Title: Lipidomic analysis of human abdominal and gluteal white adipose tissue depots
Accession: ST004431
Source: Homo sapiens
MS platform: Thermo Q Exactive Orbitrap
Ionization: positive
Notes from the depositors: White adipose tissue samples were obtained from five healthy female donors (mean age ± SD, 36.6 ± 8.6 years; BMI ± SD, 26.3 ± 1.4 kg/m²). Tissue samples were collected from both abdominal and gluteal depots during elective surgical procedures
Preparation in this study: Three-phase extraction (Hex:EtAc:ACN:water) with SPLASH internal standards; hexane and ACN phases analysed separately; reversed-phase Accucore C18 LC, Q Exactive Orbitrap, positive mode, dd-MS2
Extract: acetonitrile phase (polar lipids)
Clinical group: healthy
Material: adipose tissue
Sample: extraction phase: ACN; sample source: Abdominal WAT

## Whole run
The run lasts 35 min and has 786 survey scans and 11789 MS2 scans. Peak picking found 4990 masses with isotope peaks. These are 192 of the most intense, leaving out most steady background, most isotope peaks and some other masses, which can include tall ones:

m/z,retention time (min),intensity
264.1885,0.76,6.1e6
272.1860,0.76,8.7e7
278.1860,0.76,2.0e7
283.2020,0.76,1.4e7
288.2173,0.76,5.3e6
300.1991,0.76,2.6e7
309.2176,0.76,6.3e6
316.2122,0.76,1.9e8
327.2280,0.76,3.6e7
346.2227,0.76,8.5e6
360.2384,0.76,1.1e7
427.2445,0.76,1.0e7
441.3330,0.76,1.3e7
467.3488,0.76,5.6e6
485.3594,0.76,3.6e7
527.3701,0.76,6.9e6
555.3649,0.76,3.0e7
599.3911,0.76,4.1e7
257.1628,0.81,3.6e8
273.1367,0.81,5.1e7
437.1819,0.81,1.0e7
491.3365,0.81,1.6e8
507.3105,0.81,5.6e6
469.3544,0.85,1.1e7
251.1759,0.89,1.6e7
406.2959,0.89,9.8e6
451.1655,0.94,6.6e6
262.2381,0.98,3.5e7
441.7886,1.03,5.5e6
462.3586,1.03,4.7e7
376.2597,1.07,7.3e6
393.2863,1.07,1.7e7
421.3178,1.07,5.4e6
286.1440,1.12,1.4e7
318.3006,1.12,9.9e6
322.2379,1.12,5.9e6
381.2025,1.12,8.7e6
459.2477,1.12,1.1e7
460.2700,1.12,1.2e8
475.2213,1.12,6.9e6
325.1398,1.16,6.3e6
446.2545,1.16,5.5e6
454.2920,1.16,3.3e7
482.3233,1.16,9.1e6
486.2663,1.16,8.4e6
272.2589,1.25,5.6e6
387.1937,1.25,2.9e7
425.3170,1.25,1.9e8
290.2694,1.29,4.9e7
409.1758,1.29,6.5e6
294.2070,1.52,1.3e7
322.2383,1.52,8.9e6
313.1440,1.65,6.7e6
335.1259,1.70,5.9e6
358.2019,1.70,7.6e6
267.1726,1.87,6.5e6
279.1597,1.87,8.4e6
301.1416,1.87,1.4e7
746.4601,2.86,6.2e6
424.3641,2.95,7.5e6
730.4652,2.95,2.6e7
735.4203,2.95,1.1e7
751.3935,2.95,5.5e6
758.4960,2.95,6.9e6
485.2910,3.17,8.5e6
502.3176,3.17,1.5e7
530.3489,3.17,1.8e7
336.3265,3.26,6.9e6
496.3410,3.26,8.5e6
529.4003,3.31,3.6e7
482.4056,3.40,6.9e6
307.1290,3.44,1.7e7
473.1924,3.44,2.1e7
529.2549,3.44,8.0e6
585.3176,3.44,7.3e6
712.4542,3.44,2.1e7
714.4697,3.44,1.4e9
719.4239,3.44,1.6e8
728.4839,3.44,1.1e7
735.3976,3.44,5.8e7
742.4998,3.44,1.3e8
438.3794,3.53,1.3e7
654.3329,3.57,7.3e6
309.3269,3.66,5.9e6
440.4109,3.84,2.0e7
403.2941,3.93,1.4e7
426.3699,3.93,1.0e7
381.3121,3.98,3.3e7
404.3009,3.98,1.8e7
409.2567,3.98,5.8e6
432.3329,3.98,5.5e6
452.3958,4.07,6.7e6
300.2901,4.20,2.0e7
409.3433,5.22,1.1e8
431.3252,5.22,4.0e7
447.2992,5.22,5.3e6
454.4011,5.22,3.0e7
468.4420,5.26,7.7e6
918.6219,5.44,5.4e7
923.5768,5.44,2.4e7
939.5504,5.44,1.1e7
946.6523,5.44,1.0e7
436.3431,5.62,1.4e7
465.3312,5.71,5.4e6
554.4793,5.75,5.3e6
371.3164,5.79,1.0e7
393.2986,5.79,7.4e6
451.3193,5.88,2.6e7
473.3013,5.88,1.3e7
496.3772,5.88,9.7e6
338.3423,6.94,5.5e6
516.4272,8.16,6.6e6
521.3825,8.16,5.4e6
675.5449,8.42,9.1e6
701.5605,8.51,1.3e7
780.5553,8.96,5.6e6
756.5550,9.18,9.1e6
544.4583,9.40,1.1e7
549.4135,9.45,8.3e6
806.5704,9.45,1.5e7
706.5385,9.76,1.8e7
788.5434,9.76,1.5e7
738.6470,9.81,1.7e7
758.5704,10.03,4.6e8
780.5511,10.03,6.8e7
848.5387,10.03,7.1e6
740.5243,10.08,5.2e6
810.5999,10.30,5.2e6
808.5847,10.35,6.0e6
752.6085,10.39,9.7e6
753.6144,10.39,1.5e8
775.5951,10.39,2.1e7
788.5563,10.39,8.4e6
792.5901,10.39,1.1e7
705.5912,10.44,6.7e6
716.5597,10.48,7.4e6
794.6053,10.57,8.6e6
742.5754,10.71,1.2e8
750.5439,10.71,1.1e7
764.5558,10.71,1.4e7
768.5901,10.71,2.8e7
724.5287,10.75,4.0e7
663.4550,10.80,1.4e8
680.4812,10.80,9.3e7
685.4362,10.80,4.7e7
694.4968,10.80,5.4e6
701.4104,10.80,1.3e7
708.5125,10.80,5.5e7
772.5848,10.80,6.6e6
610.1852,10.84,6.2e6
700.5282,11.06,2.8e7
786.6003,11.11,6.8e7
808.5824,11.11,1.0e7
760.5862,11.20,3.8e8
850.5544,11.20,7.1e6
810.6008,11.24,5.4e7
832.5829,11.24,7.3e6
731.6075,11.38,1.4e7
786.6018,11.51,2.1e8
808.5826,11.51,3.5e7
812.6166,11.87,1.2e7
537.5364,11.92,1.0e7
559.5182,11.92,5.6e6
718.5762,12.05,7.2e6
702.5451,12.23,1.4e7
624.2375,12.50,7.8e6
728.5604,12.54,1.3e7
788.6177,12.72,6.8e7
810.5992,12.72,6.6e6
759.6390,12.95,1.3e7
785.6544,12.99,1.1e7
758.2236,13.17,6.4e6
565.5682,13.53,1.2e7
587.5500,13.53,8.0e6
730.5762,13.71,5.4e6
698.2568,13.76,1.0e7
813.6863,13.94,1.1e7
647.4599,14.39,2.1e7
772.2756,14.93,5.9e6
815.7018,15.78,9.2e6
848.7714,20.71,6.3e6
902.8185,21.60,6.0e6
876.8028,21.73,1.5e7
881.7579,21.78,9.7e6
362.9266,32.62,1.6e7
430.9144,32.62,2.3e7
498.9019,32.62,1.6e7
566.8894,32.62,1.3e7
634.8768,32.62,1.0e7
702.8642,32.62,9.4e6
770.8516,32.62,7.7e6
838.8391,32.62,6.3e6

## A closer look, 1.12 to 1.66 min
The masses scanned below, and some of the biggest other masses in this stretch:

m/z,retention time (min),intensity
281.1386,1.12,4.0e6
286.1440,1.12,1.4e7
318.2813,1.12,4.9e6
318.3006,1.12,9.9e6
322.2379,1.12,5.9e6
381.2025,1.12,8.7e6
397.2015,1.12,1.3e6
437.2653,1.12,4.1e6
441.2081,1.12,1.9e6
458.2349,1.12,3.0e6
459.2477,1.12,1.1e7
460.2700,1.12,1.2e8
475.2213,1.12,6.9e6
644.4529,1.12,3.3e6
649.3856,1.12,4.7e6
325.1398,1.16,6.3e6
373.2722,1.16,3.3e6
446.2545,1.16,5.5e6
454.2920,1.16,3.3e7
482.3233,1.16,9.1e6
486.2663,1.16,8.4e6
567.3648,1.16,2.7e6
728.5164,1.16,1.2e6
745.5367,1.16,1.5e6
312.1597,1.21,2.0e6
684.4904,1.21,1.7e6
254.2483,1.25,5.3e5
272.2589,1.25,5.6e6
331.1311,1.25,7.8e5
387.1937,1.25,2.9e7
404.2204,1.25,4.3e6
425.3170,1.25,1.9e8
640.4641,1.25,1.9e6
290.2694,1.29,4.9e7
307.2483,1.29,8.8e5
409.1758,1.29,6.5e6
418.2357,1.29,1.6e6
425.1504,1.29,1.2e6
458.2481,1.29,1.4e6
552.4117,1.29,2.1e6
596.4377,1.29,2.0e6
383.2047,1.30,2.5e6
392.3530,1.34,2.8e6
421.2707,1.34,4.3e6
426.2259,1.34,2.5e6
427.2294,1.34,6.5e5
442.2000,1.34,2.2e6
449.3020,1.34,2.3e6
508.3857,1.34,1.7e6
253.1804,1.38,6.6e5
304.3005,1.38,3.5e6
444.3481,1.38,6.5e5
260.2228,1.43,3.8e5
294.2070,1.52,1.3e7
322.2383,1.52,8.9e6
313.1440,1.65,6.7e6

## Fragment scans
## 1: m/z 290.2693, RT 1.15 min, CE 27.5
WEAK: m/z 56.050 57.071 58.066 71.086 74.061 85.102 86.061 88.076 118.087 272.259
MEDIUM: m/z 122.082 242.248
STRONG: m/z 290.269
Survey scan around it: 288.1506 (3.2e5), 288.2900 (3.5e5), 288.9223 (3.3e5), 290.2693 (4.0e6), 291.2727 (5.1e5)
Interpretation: Ion C16H36NO3+, likely [M+H]+ of C16H35NO3; structure open. Confidence 0.90.
Peaks:
56.050 = C3H6N+
57.071 = C4H9+
58.066 = C3H8N+
71.086 = C5H11+
74.061 = C3H8NO+
86.061 = C4H8NO+
88.076 = C4H10NO+
118.087 = C5H12NO2+
122.082 = C4H12NO3+
242.248 = C15H32NO+
272.259 = C16H34NO2+
290.269 = C16H36NO3+ (precursor)
Structure candidates for C16H35NO3 [M+H]+, most likely first:
0.49 N,N-bis(2-hydroxyethyl)dodecan-1-amine oxide, CCCCCCCCCCCC[N+]([O-])(CCO)CCO
0.51 none of these

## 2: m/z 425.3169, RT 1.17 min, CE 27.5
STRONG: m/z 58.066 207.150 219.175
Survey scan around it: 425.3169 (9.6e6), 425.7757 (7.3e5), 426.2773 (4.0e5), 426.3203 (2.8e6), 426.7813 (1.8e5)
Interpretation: The ion is C27H41N2O2+. Confidence 0.99.
Peaks:
58.066 = C3H8N+
207.150 = C12H19N2O+
219.175 = C15H23O+
Structure candidates for C27H40N2O2 [M+H]+, most likely first:
0.12 CCN(CC(=O)Nc1c(C)cccc1C)Cc1cc(C(C)(C)C)c(O)c(C(C)(C)C)c1 (in silico)
0.88 none of these

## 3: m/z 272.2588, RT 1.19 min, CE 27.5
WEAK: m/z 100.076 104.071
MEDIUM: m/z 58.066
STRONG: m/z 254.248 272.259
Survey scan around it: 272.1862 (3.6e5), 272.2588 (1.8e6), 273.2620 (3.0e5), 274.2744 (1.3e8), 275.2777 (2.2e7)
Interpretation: Ion C16H34NO2+, likely [M+H]+ of C16H33NO2; structure open. Confidence 0.79.
Peaks:
58.066 = C3H8N+
100.076 = C5H10NO+
254.248 = C16H32NO+
272.259 = C16H34NO2+ (precursor)
Structure candidates for C16H33NO2 [M+H]+, most likely first:
0.11 CCCCCCCCCCCCN1CCOC(O)C1 (in silico)
0.89 none of these

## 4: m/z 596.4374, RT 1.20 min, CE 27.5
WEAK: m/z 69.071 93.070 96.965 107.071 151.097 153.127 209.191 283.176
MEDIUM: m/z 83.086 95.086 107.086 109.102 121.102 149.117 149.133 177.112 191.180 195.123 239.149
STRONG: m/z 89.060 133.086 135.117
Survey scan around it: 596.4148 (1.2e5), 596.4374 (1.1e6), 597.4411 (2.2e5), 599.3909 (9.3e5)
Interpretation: Ion formula probably C30H62NO10+. Confidence 0.52.
Peaks:
69.071 = C5H9+
83.086 = C6H11+
89.060 = C4H9O2+
93.070 = C7H9+
95.086 = C7H11+
107.071 = C4H11O3+
107.086 = C8H11+
109.102 = C8H13+
121.102 = C9H13+
133.086 = C6H13O3+
135.117 = C10H15+
149.117 = C7H17O3+
149.133 = C11H17+
151.097 = C6H15O4+
153.127 = C10H17O+
177.112 = C8H17O4+
191.180 = C14H23+
195.123 = C8H19O5+
209.191 = C14H25O+
239.149 = C10H23O6+
283.176 = C12H27O7+

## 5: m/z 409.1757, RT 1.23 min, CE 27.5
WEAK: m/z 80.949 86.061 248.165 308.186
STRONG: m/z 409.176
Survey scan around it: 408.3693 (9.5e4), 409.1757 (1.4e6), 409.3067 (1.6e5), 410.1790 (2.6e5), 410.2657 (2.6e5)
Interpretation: Ion formula probably C21H26N2NaO5+. Another ion of the same compound would help confirm this. Confidence 0.71.
Peaks:
86.061 = C4H8NO+
248.165 = C15H22NO2+
409.176 = C21H26N2NaO5+ (precursor)

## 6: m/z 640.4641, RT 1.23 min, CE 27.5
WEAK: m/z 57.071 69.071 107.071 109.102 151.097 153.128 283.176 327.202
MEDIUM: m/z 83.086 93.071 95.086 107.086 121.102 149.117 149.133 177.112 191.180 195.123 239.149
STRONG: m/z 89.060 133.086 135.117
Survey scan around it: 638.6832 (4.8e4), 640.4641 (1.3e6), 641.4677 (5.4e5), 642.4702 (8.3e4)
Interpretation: Ion formula probably C32H66NO11+. This spectrum alone may not be enough to confirm it. Confidence 0.79.
Peaks:
57.071 = C4H9+
69.071 = C5H9+
83.086 = C6H11+
89.060 = C4H9O2+
93.071 = C7H9+
95.086 = C7H11+
107.071 = C4H11O3+
107.086 = C8H11+
109.102 = C8H13+
121.102 = C9H13+
133.086 = C6H13O3+
135.117 = C10H15+
149.117 = C7H17O3+
149.133 = C11H17+
151.097 = C6H15O4+
177.112 = C8H17O4+
191.180 = C14H23+
195.123 = C8H19O5+
239.149 = C10H23O6+
283.176 = C12H27O7+
327.202 = C14H31O8+

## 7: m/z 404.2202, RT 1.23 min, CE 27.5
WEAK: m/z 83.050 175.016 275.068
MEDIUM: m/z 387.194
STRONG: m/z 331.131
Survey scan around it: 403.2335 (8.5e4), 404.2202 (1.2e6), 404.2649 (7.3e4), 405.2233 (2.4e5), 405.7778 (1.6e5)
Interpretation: Elutes with scan 5, and the two masses fit one molecule, C21H26N2O5, as [M+Na]+ there and [M+NH4]+ here. Going by this scan only: Likely metal adduct ion. Confidence 0.57.

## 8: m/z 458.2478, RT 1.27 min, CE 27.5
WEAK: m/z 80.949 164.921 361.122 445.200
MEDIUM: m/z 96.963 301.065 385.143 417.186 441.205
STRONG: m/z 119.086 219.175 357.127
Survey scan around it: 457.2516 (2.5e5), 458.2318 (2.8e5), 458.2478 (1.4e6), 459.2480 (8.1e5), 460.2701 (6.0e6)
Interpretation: Formula candidates: C25H36N3O3S+ 0.58. The first would be C25H35N3O3S as [M+H]+. Under C25H36N3O3S+: fragments: 357.127 C19H21N2O3S+, 301.065 C15H13N2O3S+, 219.175 C15H23O+, 119.086 C9H11+.

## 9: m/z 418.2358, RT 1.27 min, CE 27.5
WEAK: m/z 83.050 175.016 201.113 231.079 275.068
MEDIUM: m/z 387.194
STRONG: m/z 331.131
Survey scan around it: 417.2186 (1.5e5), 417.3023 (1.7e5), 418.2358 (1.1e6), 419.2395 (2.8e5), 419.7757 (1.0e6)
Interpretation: Neutral losses: CH5N to 387.194. Formula candidates: C20H37NO6P+ 0.85. The first would be C20H36NO6P as [M+H]+. Under C20H37NO6P+: fragment formulas: 387.194 C19H32O6P+, 331.131 C15H24O6P+, 275.068 C11H16O6P+, 175.016 C6H8O4P+, 83.050 C5H7O+.

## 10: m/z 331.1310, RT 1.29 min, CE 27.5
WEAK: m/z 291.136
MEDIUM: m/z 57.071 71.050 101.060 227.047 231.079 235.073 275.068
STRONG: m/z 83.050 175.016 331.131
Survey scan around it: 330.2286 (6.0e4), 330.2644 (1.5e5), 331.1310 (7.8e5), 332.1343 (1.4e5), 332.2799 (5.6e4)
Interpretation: Ion formula probably C17H24KO4+. Another ion of the same compound would help confirm this. Confidence 0.90.
Peaks:
57.071 = C4H9+
71.050 = C4H7O+
83.050 = C5H7O+
101.060 = C5H9O2+
175.016 = C8H8KO2+
227.047 = C12H12KO2+
231.079 = C12H16KO2+
235.073 = C11H16KO3+
275.068 = C13H16KO4+
331.131 = C17H24KO4+ (precursor)

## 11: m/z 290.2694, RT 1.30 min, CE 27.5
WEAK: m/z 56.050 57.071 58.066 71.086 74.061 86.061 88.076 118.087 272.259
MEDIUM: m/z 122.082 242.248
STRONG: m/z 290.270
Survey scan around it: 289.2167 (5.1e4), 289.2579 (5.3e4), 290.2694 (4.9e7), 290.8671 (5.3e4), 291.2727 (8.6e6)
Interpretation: Ion C16H36NO3+, likely [M+H]+ of C16H35NO3; structure open. Confidence 0.90. Class: Organonitrogen compounds.
Peaks:
56.050 = C3H6N+
57.071 = C4H9+
58.066 = C3H8N+
71.086 = C5H11+
74.061 = C3H8NO+
86.061 = C4H8NO+
88.076 = C4H10NO+
118.087 = C5H12NO2+
122.082 = C4H12NO3+
242.248 = C15H32NO+
272.259 = C16H34NO2+
290.270 = C16H36NO3+ (precursor)
Structure candidates for C16H35NO3 [M+H]+, most likely first:
0.49 N,N-bis(2-hydroxyethyl)dodecan-1-amine oxide, CCCCCCCCCCCC[N+]([O-])(CCO)CCO
0.51 none of these

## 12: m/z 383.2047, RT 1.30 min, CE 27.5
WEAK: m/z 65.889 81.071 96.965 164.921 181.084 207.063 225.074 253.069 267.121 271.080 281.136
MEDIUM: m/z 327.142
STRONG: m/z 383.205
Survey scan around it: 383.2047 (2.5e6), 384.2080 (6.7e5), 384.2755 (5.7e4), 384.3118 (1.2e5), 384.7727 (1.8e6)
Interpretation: Likely Tributyl citrate, CCCCOC(=O)CC(O)(CC(=O)OCCCC)C(=O)OCCCC (C18H32O7, [M+Na]+). Confidence 0.88. Class: Carboxylic acids and derivatives.
Peaks:
81.071 = C6H9+
207.063 = C9H12NaO4+
225.074 = C9H14NaO5+
253.069 = C10H14NaO6+
267.121 = C12H20NaO5+
281.136 = C13H22NaO5+
327.142 = C14H24NaO7+
383.205 = C18H32NaO7+ (precursor)
Structure candidates for C18H32O7 [M+Na]+, most likely first:
0.88 Tributyl citrate, CCCCOC(=O)CC(O)(CC(=O)OCCCC)C(=O)OCCCC
0.06 tris(2-methylpropyl) 2-hydroxypropane-1,2,3-tricarboxylate, CC(C)COC(=O)CC(O)(CC(=O)OCC(C)C)C(=O)OCC(C)C
0.06 none of these

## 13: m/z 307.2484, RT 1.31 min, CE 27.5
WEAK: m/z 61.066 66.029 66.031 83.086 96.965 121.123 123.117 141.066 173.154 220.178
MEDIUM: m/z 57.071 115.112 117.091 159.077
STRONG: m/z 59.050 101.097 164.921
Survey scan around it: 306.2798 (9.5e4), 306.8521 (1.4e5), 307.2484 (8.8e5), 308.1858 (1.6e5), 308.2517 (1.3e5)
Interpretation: Ion C16H35O5+, likely [M+H]+ of C16H34O5; structure open. Confidence 0.97. Class: Organooxygen compounds.
Peaks:
57.071 = C4H9+
59.050 = C3H7O+
83.086 = C6H11+
101.097 = C6H13O+
115.112 = C7H15O+
117.091 = C6H13O2+
173.154 = C10H21O2+
Structure candidates for C16H34O5 [M+H]+, most likely first:
0.16 CCCCOCC(C)OCC(C)OCC(C)OCC(C)O
0.15 3-[3-[3-(3-butoxypropoxy)propoxy]propoxy]propan-1-ol, CCCCOCCCOCCCOCCCOCCCO
0.04 2-[2-[2-(2-butoxypropoxy)propoxy]propoxy]propan-1-ol, CCCCOC(C)COC(C)COC(C)COC(C)CO
0.65 none of these

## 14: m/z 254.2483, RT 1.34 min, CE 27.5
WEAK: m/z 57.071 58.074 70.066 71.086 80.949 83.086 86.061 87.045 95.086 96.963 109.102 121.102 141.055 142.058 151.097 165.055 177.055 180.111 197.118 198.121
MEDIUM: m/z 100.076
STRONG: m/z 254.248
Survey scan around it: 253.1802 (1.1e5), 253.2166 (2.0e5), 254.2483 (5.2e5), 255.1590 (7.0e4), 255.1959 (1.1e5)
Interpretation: Appears at about the same time as scan 3, whose fragments include this mass, so it may be a piece broken off in the ion source. From this scan alone: The ion is C16H32NO+. Confidence 0.91.
Peaks:
57.071 = C4H9+
70.066 = C4H8N+
71.086 = C5H11+
83.086 = C6H11+
86.061 = C4H8NO+
95.086 = C7H11+
100.076 = C5H10NO+
109.102 = C8H13+
121.102 = C9H13+
254.248 = C16H32NO+ (precursor)

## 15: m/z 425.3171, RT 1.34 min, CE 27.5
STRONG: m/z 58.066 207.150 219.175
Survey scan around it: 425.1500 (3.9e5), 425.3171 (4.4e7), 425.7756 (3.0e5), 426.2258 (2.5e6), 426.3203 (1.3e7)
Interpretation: The ion is C27H41N2O2+. Confidence 0.99.
Peaks:
58.066 = C3H8N+
207.150 = C12H19N2O+
219.175 = C15H23O+
Structure candidates for C27H40N2O2 [M+H]+, most likely first:
0.12 CCN(CC(=O)Nc1c(C)cccc1C)Cc1cc(C(C)(C)C)c(O)c(C(C)(C)C)c1 (in silico)
0.88 none of these

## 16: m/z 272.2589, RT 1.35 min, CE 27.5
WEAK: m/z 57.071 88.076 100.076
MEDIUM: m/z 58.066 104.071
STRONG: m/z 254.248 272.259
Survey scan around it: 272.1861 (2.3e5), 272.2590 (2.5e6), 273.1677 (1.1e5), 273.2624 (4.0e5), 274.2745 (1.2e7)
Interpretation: Ion C16H34NO2+, likely [M+H]+ of C16H33NO2; structure open. Confidence 0.78.
Peaks:
58.066 = C3H8N+
88.076 = C4H10NO+
100.076 = C5H10NO+
104.071 = C4H10NO2+
254.248 = C16H32NO+
272.259 = C16H34NO2+ (precursor)
Structure candidates for C16H33NO2 [M+H]+, most likely first:
0.11 CCCCCCCCCCCCN1CCOC(O)C1 (in silico)
0.89 none of these

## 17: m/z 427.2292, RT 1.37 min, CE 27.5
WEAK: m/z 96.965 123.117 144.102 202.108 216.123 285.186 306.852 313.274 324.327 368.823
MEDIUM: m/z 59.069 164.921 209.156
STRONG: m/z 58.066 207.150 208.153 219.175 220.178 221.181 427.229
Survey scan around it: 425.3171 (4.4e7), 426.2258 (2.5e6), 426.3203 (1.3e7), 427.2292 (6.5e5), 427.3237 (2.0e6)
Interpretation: Fragments with one fitting formula: 144.102 C7H14NO2+, 123.117 C9H15+. The spectrum may be mixed.

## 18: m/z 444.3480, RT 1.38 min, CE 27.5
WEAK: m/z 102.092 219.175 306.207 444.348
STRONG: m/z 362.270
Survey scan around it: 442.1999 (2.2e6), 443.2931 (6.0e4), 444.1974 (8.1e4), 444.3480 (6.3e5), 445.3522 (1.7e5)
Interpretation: Ion C28H46NO3+, likely [M+H]+ of C28H45NO3; structure open. Confidence 0.79.
Peaks:
102.092 = C5H12NO+
219.175 = C15H23O+
362.270 = C22H36NO3+
444.348 = C28H46NO3+ (precursor)
Structure candidates for C28H45NO3 [M+H]+, most likely first:
0.18 CC(C)(C)c1cc(CCC(=O)OCCN2C(C)(C)C=CCC2(C)C)cc(C(C)(C)C)c1O (in silico)
0.82 none of these

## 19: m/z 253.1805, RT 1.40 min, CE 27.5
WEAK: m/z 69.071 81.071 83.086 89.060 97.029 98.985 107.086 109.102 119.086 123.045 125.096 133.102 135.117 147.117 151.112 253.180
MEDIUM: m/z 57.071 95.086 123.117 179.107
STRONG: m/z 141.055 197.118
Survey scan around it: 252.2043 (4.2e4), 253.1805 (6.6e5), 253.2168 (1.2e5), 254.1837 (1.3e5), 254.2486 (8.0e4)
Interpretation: Ion C15H25O3+, likely [M+H]+ of C15H24O3; structure open. Confidence 0.90.
Peaks:
57.071 = C4H9+
81.071 = C6H9+
83.086 = C6H11+
95.086 = C7H11+
109.102 = C8H13+
119.086 = C9H11+
123.045 = C7H7O2+
123.117 = C9H15+
141.055 = C7H9O3+
151.112 = C10H15O+
179.107 = C11H15O2+
197.118 = C11H17O3+
253.180 = C15H25O3+ (precursor)
Structure candidates for C15H24O3 [M+H]+, most likely first:
0.07 5,7-ditert-butyl-8-oxabicyclo[3.2.1]octane-3,6-dione, CC(C)(C)C1C(=O)C2(C(C)(C)C)CC(=O)CC1O2
0.04 CC(C)(C)CC(=O)C=CC=CC(=O)OC(C)(C)C (in silico)
0.89 none of these

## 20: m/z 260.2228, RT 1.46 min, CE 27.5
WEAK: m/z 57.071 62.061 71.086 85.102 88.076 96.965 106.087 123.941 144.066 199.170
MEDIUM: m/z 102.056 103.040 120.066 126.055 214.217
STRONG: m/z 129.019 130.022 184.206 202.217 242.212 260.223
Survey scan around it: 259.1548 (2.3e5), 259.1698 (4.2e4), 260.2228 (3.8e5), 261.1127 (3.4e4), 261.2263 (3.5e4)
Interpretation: Ion C14H30NO3+, likely [M+H]+ of C14H29NO3; structure open. Confidence 0.92.
Peaks:
57.071 = C4H9+
62.061 = C2H8NO+
71.086 = C5H11+
85.102 = C6H13+
88.076 = C4H10NO+
102.056 = C4H8NO2+
103.040 = C4H7O3+
106.087 = C4H12NO2+
120.066 = C4H10NO3+
184.206 = C12H26N+
202.217 = C12H28NO+
214.217 = C13H28NO+
242.212 = C14H28NO2+
260.223 = C14H30NO3+ (precursor)
Structure candidates for C14H29NO3 [M+H]+, most likely first:
0.17 CCCCCCCCCCN(CCO)C(=O)CO (in silico)
0.83 none of these

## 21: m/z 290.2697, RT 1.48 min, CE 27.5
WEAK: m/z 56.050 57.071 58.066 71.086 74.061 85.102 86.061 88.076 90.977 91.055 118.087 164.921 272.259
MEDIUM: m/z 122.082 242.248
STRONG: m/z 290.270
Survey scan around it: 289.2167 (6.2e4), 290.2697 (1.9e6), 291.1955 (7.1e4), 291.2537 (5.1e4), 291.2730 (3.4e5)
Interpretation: Ion C16H36NO3+, likely [M+H]+ of C16H35NO3; structure open. Confidence 0.89. Class: Organonitrogen compounds.
Peaks:
56.050 = C3H6N+
57.071 = C4H9+
58.066 = C3H8N+
71.086 = C5H11+
74.061 = C3H8NO+
86.061 = C4H8NO+
88.076 = C4H10NO+
118.087 = C5H12NO2+
122.082 = C4H12NO3+
242.248 = C15H32NO+
272.259 = C16H34NO2+
290.270 = C16H36NO3+ (precursor)
Structure candidates for C16H35NO3 [M+H]+, most likely first:
0.49 N,N-bis(2-hydroxyethyl)dodecan-1-amine oxide, CCCCCCCCCCCC[N+]([O-])(CCO)CCO
0.51 none of these

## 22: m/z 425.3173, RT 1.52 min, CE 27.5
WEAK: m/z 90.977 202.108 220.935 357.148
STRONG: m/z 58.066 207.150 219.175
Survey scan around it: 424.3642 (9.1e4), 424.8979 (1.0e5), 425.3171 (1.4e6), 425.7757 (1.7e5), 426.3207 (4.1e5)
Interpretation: The ion is C27H41N2O2+. Confidence 0.99.
Peaks:
58.066 = C3H8N+
207.150 = C12H19N2O+
219.175 = C15H23O+
Structure candidates for C27H40N2O2 [M+H]+, most likely first:
0.12 CCN(CC(=O)Nc1c(C)cccc1C)Cc1cc(C(C)(C)C)c(O)c(C(C)(C)C)c1 (in silico)
0.88 none of these

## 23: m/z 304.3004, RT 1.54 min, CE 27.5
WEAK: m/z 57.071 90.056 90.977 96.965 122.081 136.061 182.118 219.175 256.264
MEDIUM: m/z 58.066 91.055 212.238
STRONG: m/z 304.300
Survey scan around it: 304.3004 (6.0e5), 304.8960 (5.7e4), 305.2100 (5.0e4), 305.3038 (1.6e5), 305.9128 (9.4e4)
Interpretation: [M]+ of C21H38N: Benzododecinium, CCCCCCCCCCCC[N+](C)(C)Cc1ccccc1, or an isomer much like it. Confidence 0.96. Class: Benzene and substituted derivatives.
Peaks:
58.066 = C3H8N+
91.055 = C7H7+
212.238 = C14H30N+
304.300 = C21H38N+ (precursor)

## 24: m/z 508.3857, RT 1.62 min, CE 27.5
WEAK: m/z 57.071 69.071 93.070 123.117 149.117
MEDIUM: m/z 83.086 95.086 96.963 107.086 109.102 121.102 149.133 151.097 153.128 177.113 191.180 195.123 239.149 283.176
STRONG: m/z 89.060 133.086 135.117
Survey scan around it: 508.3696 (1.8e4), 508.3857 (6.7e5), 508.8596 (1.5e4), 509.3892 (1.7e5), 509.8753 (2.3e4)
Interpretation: Ion C26H54NO8+, likely [M+NH4]+ of C26H50O8; structure open. Confidence 0.78.
Peaks:
57.071 = C4H9+
69.071 = C5H9+
83.086 = C6H11+
89.060 = C4H9O2+
93.070 = C7H9+
95.086 = C7H11+
107.086 = C8H11+
109.102 = C8H13+
121.102 = C9H13+
123.117 = C9H15+
133.086 = C6H13O3+
135.117 = C10H15+
149.117 = C7H17O3+
149.133 = C11H17+
151.097 = C6H15O4+
153.128 = C10H17O+
177.113 = C8H17O4+
191.180 = C14H23+
195.123 = C8H19O5+
239.149 = C10H23O6+
283.176 = C12H27O7+

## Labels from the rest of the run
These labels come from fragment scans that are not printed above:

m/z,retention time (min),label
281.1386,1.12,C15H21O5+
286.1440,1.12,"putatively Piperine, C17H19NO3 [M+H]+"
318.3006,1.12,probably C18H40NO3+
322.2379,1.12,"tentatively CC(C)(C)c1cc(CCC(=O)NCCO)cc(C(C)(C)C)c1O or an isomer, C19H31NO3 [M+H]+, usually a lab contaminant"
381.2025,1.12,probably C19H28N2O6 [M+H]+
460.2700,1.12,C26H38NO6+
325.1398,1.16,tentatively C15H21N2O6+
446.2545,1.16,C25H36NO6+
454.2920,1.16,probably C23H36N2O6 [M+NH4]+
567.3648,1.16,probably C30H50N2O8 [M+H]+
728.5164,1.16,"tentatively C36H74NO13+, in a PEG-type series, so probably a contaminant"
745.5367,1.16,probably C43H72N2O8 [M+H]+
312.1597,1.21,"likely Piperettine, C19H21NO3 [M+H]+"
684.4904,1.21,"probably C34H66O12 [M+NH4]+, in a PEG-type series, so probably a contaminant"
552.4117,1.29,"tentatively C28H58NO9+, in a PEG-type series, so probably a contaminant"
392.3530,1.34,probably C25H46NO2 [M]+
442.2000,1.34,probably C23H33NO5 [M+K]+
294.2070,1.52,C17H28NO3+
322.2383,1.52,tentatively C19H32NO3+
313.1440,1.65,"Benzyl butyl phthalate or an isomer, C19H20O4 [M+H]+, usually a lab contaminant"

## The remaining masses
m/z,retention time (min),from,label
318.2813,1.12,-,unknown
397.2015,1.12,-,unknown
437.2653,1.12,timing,probably [M+H]+ of the molecule that gives 454.2920 (C23H36N2O6)
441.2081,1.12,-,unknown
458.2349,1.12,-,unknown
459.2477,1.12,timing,probably [M+Na]+ of the molecule that gives 454.2920 (C23H36N2O6)
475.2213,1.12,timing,probably [M+K]+ of the molecule that gives 454.2920 (C23H36N2O6)
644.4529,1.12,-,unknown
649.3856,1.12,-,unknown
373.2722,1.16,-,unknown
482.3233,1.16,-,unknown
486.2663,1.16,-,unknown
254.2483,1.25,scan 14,C16H32NO+
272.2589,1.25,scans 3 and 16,probably C16H33NO2 [M+H]+
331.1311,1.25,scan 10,tentatively C17H24KO4+
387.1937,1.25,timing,probably [M+H]+ of the molecule that gives 409.1758 (tentatively C21H26N2O5)
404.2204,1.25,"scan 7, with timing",probably [M+NH4]+ of the molecule that gives 409.1758 (tentatively C21H26N2O5)
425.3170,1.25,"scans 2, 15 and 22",C27H41N2O2+
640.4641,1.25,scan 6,"tentatively C32H66NO11+, in a PEG-type series, so probably a contaminant"
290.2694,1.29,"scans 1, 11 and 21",probably C16H35NO3 [M+H]+
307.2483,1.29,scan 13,probably C16H34O5 [M+H]+
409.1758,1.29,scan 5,"tentatively C21H26N2NaO5+, which with 387.1937, 404.2204 and 425.1504 fits [M+Na]+ of C21H26N2O5"
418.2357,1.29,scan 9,unknown
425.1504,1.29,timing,probably [M+K]+ of the molecule that gives 409.1758 (tentatively C21H26N2O5)
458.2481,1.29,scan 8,unknown
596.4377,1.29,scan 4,"tentatively C30H62NO10+, in a PEG-type series, so probably a contaminant"
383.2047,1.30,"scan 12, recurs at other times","likely Tributyl citrate, C18H32O7 [M+Na]+, usually a lab contaminant (perhaps background, or a peak's tail)"
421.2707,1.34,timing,probably [M+NH4]+ of the molecule that gives 442.2000 (C23H33NO5)
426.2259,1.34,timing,probably [M+Na]+ of the molecule that gives 442.2000 (C23H33NO5)
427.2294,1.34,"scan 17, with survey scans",probably an isotope peak of 426.2259
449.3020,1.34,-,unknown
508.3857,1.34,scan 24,"probably C26H50O8 [M+NH4]+, in a PEG-type series, so probably a contaminant"
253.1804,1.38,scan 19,probably C15H24O3 [M+H]+
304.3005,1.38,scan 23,"Benzododecinium or an isomer, C21H38N [M]+, usually a lab contaminant"
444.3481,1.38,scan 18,probably C28H45NO3 [M+H]+
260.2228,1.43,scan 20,probably C14H29NO3 [M+H]+

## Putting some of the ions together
- At 1.16 min, 4 masses probably come from one molecule, C23H36N2O6: 454.2920 [M+NH4]+, 437.2653 [M+H]+, 459.2477 [M+Na]+ and 475.2213 [M+K]+.
- At 1.29 min, 4 masses probably come from one molecule, C21H26N2O5: 409.1758 [M+Na]+, 387.1937 [M+H]+, 404.2204 [M+NH4]+ and 425.1504 [M+K]+.
- At 1.34 min, 3 masses probably come from one molecule, C23H33NO5: 442.2000 [M+K]+, 426.2259 [M+Na]+ and 421.2707 [M+NH4]+.